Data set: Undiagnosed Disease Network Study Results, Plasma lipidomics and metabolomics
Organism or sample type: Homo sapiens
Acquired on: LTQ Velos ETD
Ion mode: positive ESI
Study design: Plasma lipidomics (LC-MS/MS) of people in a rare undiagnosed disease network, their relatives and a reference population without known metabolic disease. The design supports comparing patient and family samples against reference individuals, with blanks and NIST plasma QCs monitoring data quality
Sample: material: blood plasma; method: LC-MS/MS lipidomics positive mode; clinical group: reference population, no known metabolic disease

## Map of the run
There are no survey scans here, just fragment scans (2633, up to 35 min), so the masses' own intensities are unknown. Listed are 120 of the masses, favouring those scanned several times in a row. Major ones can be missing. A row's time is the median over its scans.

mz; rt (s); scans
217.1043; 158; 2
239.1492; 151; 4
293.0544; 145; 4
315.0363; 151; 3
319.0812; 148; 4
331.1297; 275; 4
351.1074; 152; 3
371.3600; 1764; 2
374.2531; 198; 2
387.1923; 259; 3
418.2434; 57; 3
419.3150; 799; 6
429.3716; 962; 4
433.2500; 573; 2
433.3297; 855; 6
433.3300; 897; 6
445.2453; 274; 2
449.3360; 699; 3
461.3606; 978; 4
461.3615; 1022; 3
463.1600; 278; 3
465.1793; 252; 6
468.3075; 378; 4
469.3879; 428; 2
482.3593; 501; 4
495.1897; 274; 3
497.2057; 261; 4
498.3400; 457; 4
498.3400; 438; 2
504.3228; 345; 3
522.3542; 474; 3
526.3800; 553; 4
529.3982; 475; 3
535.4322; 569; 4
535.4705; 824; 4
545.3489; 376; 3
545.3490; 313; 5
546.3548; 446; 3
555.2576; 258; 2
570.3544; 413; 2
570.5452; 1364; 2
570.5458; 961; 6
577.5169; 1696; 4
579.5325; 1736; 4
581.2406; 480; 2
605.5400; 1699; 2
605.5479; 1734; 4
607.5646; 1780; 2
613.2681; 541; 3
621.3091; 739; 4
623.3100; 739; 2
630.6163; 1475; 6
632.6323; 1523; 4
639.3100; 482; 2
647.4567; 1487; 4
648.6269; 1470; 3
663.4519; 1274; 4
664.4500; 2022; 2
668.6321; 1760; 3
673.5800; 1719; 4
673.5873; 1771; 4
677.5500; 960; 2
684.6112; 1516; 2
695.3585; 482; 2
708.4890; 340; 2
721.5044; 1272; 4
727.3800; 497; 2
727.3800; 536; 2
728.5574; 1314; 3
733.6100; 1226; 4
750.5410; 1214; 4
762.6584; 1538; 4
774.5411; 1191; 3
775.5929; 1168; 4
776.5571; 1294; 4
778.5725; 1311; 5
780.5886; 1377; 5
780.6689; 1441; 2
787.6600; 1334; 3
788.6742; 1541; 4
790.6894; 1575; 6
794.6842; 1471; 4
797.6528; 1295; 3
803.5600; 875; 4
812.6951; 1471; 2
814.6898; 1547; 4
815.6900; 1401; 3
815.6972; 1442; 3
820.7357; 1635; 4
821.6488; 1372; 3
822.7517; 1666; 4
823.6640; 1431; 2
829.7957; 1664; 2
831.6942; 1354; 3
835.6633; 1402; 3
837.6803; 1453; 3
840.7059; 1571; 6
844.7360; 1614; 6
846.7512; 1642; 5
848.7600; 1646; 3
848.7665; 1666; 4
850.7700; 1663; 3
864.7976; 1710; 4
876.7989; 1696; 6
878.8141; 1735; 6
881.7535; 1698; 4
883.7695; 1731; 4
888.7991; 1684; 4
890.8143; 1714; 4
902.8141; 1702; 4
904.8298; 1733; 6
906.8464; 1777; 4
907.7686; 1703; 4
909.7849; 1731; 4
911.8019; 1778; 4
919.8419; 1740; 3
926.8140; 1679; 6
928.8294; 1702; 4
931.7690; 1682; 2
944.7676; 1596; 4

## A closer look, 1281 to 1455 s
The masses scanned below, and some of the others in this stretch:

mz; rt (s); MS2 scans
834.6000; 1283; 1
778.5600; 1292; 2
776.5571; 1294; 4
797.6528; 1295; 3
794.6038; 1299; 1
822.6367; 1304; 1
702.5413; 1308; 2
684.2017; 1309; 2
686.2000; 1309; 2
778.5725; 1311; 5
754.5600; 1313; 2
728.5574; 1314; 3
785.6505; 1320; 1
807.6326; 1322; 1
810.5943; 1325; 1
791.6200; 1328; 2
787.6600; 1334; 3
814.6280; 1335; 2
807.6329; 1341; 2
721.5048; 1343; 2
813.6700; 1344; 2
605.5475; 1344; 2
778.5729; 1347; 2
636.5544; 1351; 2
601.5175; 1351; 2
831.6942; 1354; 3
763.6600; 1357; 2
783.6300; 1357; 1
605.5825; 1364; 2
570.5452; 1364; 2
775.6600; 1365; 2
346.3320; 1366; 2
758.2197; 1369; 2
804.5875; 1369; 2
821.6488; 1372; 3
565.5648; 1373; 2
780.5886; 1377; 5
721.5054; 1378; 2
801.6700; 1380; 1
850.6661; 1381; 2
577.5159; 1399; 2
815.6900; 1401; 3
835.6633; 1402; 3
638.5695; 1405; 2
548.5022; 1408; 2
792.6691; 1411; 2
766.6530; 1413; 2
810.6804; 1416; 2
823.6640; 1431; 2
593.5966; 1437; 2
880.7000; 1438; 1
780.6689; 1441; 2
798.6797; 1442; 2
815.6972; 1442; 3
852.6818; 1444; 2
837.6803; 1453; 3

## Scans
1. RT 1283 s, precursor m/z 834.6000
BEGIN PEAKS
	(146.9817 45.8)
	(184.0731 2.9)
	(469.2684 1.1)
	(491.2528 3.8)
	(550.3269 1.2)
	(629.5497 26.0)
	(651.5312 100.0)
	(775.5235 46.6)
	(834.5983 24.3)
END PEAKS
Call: Tentative composition C46H86NNaO8P+. Estimated probability 0.59. Class: Glycerophospholipids.
Annotated peaks:
834.5983: C46H86NNaO8P+ (precursor)
775.5235: C43H77NaO8P+
629.5497: C41H73O4+
146.9817: C2H5NaO4P+

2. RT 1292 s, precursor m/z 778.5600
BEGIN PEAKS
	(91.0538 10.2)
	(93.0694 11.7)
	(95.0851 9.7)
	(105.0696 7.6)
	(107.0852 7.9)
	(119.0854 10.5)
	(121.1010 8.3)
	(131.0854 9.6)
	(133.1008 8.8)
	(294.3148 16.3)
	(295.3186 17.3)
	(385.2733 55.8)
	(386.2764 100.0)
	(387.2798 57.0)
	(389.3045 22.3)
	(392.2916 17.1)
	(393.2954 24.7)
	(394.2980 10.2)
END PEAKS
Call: Tentative composition C45H79NO7P+. The selected precursor is its M+2 isotope peak. Estimated probability 0.53.

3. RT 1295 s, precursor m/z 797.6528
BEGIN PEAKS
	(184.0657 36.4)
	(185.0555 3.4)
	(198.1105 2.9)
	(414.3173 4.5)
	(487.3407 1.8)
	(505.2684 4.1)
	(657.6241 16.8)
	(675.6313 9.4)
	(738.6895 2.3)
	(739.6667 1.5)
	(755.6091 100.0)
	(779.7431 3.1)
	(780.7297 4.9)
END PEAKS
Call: Tentative composition C46H90N2O6P+. This scan alone may not settle the call.

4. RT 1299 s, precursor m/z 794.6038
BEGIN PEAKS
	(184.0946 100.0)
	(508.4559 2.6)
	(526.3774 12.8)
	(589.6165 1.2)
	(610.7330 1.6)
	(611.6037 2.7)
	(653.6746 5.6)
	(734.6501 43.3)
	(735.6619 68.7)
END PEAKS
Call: Tentative composition C46H85NO7P+.

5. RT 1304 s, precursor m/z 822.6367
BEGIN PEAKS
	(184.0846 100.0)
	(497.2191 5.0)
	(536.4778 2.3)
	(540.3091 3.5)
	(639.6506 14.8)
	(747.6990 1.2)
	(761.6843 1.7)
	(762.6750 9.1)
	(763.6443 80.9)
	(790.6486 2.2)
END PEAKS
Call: Likely formula C48H88NO7P ([M+H]+, ion C48H89NO7P+). This scan alone may not settle the call. Estimated probability 0.70.

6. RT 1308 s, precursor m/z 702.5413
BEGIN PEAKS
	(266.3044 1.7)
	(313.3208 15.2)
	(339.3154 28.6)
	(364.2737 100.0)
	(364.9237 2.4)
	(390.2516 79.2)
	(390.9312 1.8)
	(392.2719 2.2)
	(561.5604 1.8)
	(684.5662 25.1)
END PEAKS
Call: Tentative composition C39H77NO7P+. Estimated probability 0.71.

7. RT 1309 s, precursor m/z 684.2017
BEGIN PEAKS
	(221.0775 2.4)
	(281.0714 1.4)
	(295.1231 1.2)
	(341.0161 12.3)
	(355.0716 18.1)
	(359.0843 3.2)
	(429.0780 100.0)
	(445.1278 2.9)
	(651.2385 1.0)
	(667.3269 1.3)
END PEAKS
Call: Likely siloxane background ion. This scan alone may not settle the call. Estimated probability 0.93.

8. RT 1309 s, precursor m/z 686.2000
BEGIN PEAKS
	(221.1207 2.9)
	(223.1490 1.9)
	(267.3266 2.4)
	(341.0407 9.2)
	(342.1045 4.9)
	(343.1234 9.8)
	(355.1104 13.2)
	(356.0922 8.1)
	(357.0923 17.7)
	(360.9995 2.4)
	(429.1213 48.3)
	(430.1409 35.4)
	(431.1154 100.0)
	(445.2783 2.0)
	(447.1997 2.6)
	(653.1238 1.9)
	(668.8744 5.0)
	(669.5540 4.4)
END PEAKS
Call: Likely siloxane background ion. This scan alone may not settle the call. Estimated probability 0.93.

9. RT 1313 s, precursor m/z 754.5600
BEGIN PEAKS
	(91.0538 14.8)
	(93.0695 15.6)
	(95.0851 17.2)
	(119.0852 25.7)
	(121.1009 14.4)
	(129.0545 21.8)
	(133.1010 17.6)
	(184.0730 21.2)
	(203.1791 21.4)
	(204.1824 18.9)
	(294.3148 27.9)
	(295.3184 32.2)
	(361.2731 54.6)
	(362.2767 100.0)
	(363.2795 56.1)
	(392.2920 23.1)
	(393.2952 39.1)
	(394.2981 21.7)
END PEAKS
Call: By mass alone: 133.1010 C10H13+, 129.0545 C6H9O3+, 121.1009 C9H13+, 119.0852 C9H11+, 95.0851 C7H11+, 93.0695 C7H9+, 91.0538 C7H7+.

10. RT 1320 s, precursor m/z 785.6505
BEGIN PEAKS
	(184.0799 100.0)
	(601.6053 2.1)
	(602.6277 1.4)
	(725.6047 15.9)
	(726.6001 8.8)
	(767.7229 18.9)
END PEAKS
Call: Tentative composition C45H90N2O6P+. This scan alone may not settle the call.

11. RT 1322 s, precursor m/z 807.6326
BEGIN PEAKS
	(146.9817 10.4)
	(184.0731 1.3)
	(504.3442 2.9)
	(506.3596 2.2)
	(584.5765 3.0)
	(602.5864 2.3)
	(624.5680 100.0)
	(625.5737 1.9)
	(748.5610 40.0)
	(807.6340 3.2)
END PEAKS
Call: A weak lead: SM 40:2;O2, C45H89N2O6P, [M+Na]+. Estimated probability 0.51.
Annotated peaks:
807.6340: C45H89N2NaO6P+ (precursor)
748.5610: C42H80NNaO6P+
146.9817: C2H5NaO4P+

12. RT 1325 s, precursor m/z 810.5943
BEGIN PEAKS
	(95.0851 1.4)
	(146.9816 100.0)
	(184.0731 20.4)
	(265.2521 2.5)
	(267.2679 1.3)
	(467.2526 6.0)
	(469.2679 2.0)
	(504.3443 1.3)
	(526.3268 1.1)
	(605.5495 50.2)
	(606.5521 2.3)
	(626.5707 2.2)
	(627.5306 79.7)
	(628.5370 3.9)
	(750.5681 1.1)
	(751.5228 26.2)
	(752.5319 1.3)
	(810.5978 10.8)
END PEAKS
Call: Tentative composition C44H86NNaO8P+. This scan alone may not settle the call. Estimated probability 0.86.
Annotated peaks:
810.5978: C44H86NNaO8P+ (precursor)
751.5228: C41H77NaO8P+
605.5495: C39H73O4+
467.2526: C23H41NaO6P+
146.9816: C2H5NaO4P+

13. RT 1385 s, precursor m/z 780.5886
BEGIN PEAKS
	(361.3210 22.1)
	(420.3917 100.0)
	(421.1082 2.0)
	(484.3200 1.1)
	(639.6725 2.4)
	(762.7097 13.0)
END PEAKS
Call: Ion formula C45H83NO7P+; adduct and structure open. This scan alone may not settle the call.

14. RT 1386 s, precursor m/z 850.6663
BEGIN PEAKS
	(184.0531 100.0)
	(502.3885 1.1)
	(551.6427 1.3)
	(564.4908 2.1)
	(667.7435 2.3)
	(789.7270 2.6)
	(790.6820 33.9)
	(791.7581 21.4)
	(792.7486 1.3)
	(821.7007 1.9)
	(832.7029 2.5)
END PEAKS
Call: Tentative composition C50H93NO7P+. This scan alone may not settle the call.

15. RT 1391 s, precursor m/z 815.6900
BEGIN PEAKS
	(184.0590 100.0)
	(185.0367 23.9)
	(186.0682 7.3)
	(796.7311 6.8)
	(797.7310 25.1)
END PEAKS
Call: Tentative composition C47H94N2O6P+. The selected precursor is its M+2 isotope peak.

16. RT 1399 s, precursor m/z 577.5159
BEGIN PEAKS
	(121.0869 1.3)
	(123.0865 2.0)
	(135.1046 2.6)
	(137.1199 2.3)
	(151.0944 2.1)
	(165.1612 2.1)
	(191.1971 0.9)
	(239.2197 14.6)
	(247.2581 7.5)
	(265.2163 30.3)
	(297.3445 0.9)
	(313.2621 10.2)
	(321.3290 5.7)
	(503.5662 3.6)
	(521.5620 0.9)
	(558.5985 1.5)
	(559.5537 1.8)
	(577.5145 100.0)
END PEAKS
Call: Tentative composition C37H69O4+. This scan alone may not settle the call.

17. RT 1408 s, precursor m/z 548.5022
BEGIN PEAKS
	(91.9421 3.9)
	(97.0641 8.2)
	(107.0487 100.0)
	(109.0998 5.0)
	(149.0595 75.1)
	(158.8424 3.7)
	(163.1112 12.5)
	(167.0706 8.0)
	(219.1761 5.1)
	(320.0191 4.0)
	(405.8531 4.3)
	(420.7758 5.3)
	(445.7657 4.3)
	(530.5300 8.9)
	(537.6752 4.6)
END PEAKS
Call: [M+NH4]+ of C35H62O3; probably Irganox 1076, CCCCCCCCCCCCCCCCCCOC(=O)CCc1cc(C(C)(C)C)c(O)c(C(C)(C)C)c1 or a near isomer. Estimated probability 0.79. Class: Fatty Acyls.
Annotated peaks:
167.0706: C9H11O3+
163.1112: C11H15O+
149.0595: C9H9O2+
107.0487: C7H7O+
97.0641: C6H9O+

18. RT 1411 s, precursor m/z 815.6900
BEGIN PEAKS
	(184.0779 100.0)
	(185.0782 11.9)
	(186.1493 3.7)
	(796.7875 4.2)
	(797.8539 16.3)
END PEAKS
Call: Tentative composition C47H94N2O6P+. The selected precursor is its M+2 isotope peak.

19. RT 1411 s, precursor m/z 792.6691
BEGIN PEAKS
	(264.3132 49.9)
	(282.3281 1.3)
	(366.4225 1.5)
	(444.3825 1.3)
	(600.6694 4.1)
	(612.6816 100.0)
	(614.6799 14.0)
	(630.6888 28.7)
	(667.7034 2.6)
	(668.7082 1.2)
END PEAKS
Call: Tentative composition C48H90NO7+. This scan alone may not settle the call.

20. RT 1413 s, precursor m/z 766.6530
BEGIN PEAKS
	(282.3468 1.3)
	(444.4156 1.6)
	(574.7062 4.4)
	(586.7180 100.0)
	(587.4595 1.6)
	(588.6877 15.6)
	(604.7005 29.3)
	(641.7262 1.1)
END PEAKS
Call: Ion formula C46H88NO7+; adduct and structure open. This scan alone may not settle the call. Much of the strong signal is not assigned to this ion.

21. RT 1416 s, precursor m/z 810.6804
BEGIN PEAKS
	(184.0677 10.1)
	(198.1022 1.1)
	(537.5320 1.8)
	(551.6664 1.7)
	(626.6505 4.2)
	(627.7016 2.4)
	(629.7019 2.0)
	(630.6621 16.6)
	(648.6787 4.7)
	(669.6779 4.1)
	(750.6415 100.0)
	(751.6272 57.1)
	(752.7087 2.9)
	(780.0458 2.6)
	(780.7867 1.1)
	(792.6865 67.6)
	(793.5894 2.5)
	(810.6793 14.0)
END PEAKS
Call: Tentative composition C48H92NO8+. This scan alone may not settle the call.

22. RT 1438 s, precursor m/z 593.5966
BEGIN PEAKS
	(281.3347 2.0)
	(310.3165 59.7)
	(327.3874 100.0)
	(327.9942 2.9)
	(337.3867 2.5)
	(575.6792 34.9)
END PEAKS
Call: Tentative composition C38H77N2O2+. This scan alone may not settle the call.

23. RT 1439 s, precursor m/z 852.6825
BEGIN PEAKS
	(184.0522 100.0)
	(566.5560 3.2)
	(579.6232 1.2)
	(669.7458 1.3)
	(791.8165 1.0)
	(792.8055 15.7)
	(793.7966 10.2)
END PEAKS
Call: Likely the lipid PC O-42:4 (C50H94NO7P, [M+H]+). This scan alone may not settle the call. Estimated probability 0.75.

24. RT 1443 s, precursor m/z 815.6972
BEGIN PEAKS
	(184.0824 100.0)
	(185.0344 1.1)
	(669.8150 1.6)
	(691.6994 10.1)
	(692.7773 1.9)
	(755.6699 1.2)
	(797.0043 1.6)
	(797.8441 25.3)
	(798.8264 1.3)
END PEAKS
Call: Ion formula C47H96N2O6P+; adduct and structure open. This scan alone may not settle the call.

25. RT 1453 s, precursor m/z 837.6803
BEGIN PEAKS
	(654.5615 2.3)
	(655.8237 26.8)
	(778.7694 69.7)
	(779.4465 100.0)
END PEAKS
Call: Ion formula C47H95N2NaO6P+; adduct and structure open. This scan alone may not settle the call. Much of the strong signal is not assigned to this ion.

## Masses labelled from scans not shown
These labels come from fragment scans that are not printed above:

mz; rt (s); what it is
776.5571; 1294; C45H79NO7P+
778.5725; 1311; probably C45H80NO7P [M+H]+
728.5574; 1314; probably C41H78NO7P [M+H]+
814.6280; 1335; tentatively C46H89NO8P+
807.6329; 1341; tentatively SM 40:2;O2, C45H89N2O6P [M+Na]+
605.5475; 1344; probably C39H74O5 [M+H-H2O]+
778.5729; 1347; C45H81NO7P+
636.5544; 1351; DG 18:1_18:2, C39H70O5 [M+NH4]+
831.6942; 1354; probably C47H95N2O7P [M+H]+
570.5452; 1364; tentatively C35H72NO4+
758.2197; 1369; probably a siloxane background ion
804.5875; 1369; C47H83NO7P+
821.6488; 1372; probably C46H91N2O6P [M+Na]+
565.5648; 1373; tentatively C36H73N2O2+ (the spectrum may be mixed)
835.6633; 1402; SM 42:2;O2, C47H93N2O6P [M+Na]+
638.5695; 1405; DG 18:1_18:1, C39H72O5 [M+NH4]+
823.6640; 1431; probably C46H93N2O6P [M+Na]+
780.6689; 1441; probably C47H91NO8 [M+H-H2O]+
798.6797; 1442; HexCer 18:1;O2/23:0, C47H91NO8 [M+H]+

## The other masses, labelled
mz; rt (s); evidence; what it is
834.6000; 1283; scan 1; tentatively C46H86NNaO8P+
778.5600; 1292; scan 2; perhaps an isotope peak of C45H79NO7P+
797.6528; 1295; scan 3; tentatively C46H90N2O6P+
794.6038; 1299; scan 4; tentatively C46H85NO7P+
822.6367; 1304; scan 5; probably C48H88NO7P [M+H]+
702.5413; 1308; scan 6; tentatively C39H77NO7P+
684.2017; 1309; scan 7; probably a siloxane background ion
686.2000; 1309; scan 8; probably a siloxane background ion
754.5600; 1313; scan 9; not assigned
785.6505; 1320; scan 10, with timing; probably [M+H]+ of the molecule that gives 807.6326 (tentatively SM 40:2;O2)
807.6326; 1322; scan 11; tentatively SM 40:2;O2, C45H89N2O6P [M+Na]+
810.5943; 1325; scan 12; tentatively C44H86NNaO8P+
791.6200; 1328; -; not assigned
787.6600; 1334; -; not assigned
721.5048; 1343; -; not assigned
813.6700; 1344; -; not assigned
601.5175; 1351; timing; probably [M+H-H2O]+ of the molecule that gives 636.5544 (DG 18:1_18:2)
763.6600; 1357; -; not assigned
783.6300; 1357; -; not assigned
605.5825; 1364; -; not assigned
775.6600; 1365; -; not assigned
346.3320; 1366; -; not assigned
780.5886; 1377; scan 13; probably C45H83NO7P+
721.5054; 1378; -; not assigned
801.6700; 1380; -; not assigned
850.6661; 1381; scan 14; tentatively C50H93NO7P+
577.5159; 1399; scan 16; tentatively C37H69O4+
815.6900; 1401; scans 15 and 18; perhaps an isotope peak of C47H94N2O6P+
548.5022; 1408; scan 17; likely Irganox 1076 or an isomer, C35H62O3 [M+NH4]+, usually a lab contaminant
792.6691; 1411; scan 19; tentatively C48H90NO7+
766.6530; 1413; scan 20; probably C46H88NO7+ (the spectrum may be mixed)
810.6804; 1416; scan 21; tentatively C48H92NO8+
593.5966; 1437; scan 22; tentatively C38H77N2O2+
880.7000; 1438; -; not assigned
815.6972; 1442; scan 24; probably C47H96N2O6P+
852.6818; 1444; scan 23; likely PC O-42:4, C50H94NO7P [M+H]+
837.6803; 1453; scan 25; probably C47H95N2NaO6P+ (the spectrum may be mixed)

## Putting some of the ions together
- At 1322 s, 2 masses probably come from one molecule, tentatively SM 40:2;O2 (C45H89N2O6P): 807.6326 [M+Na]+ and 785.6505 [M+H]+.
- At 1351 s, 2 masses probably come from one molecule, DG 18:1_18:2 (C39H70O5): 636.5544 [M+NH4]+ and 601.5175 [M+H-H2O]+.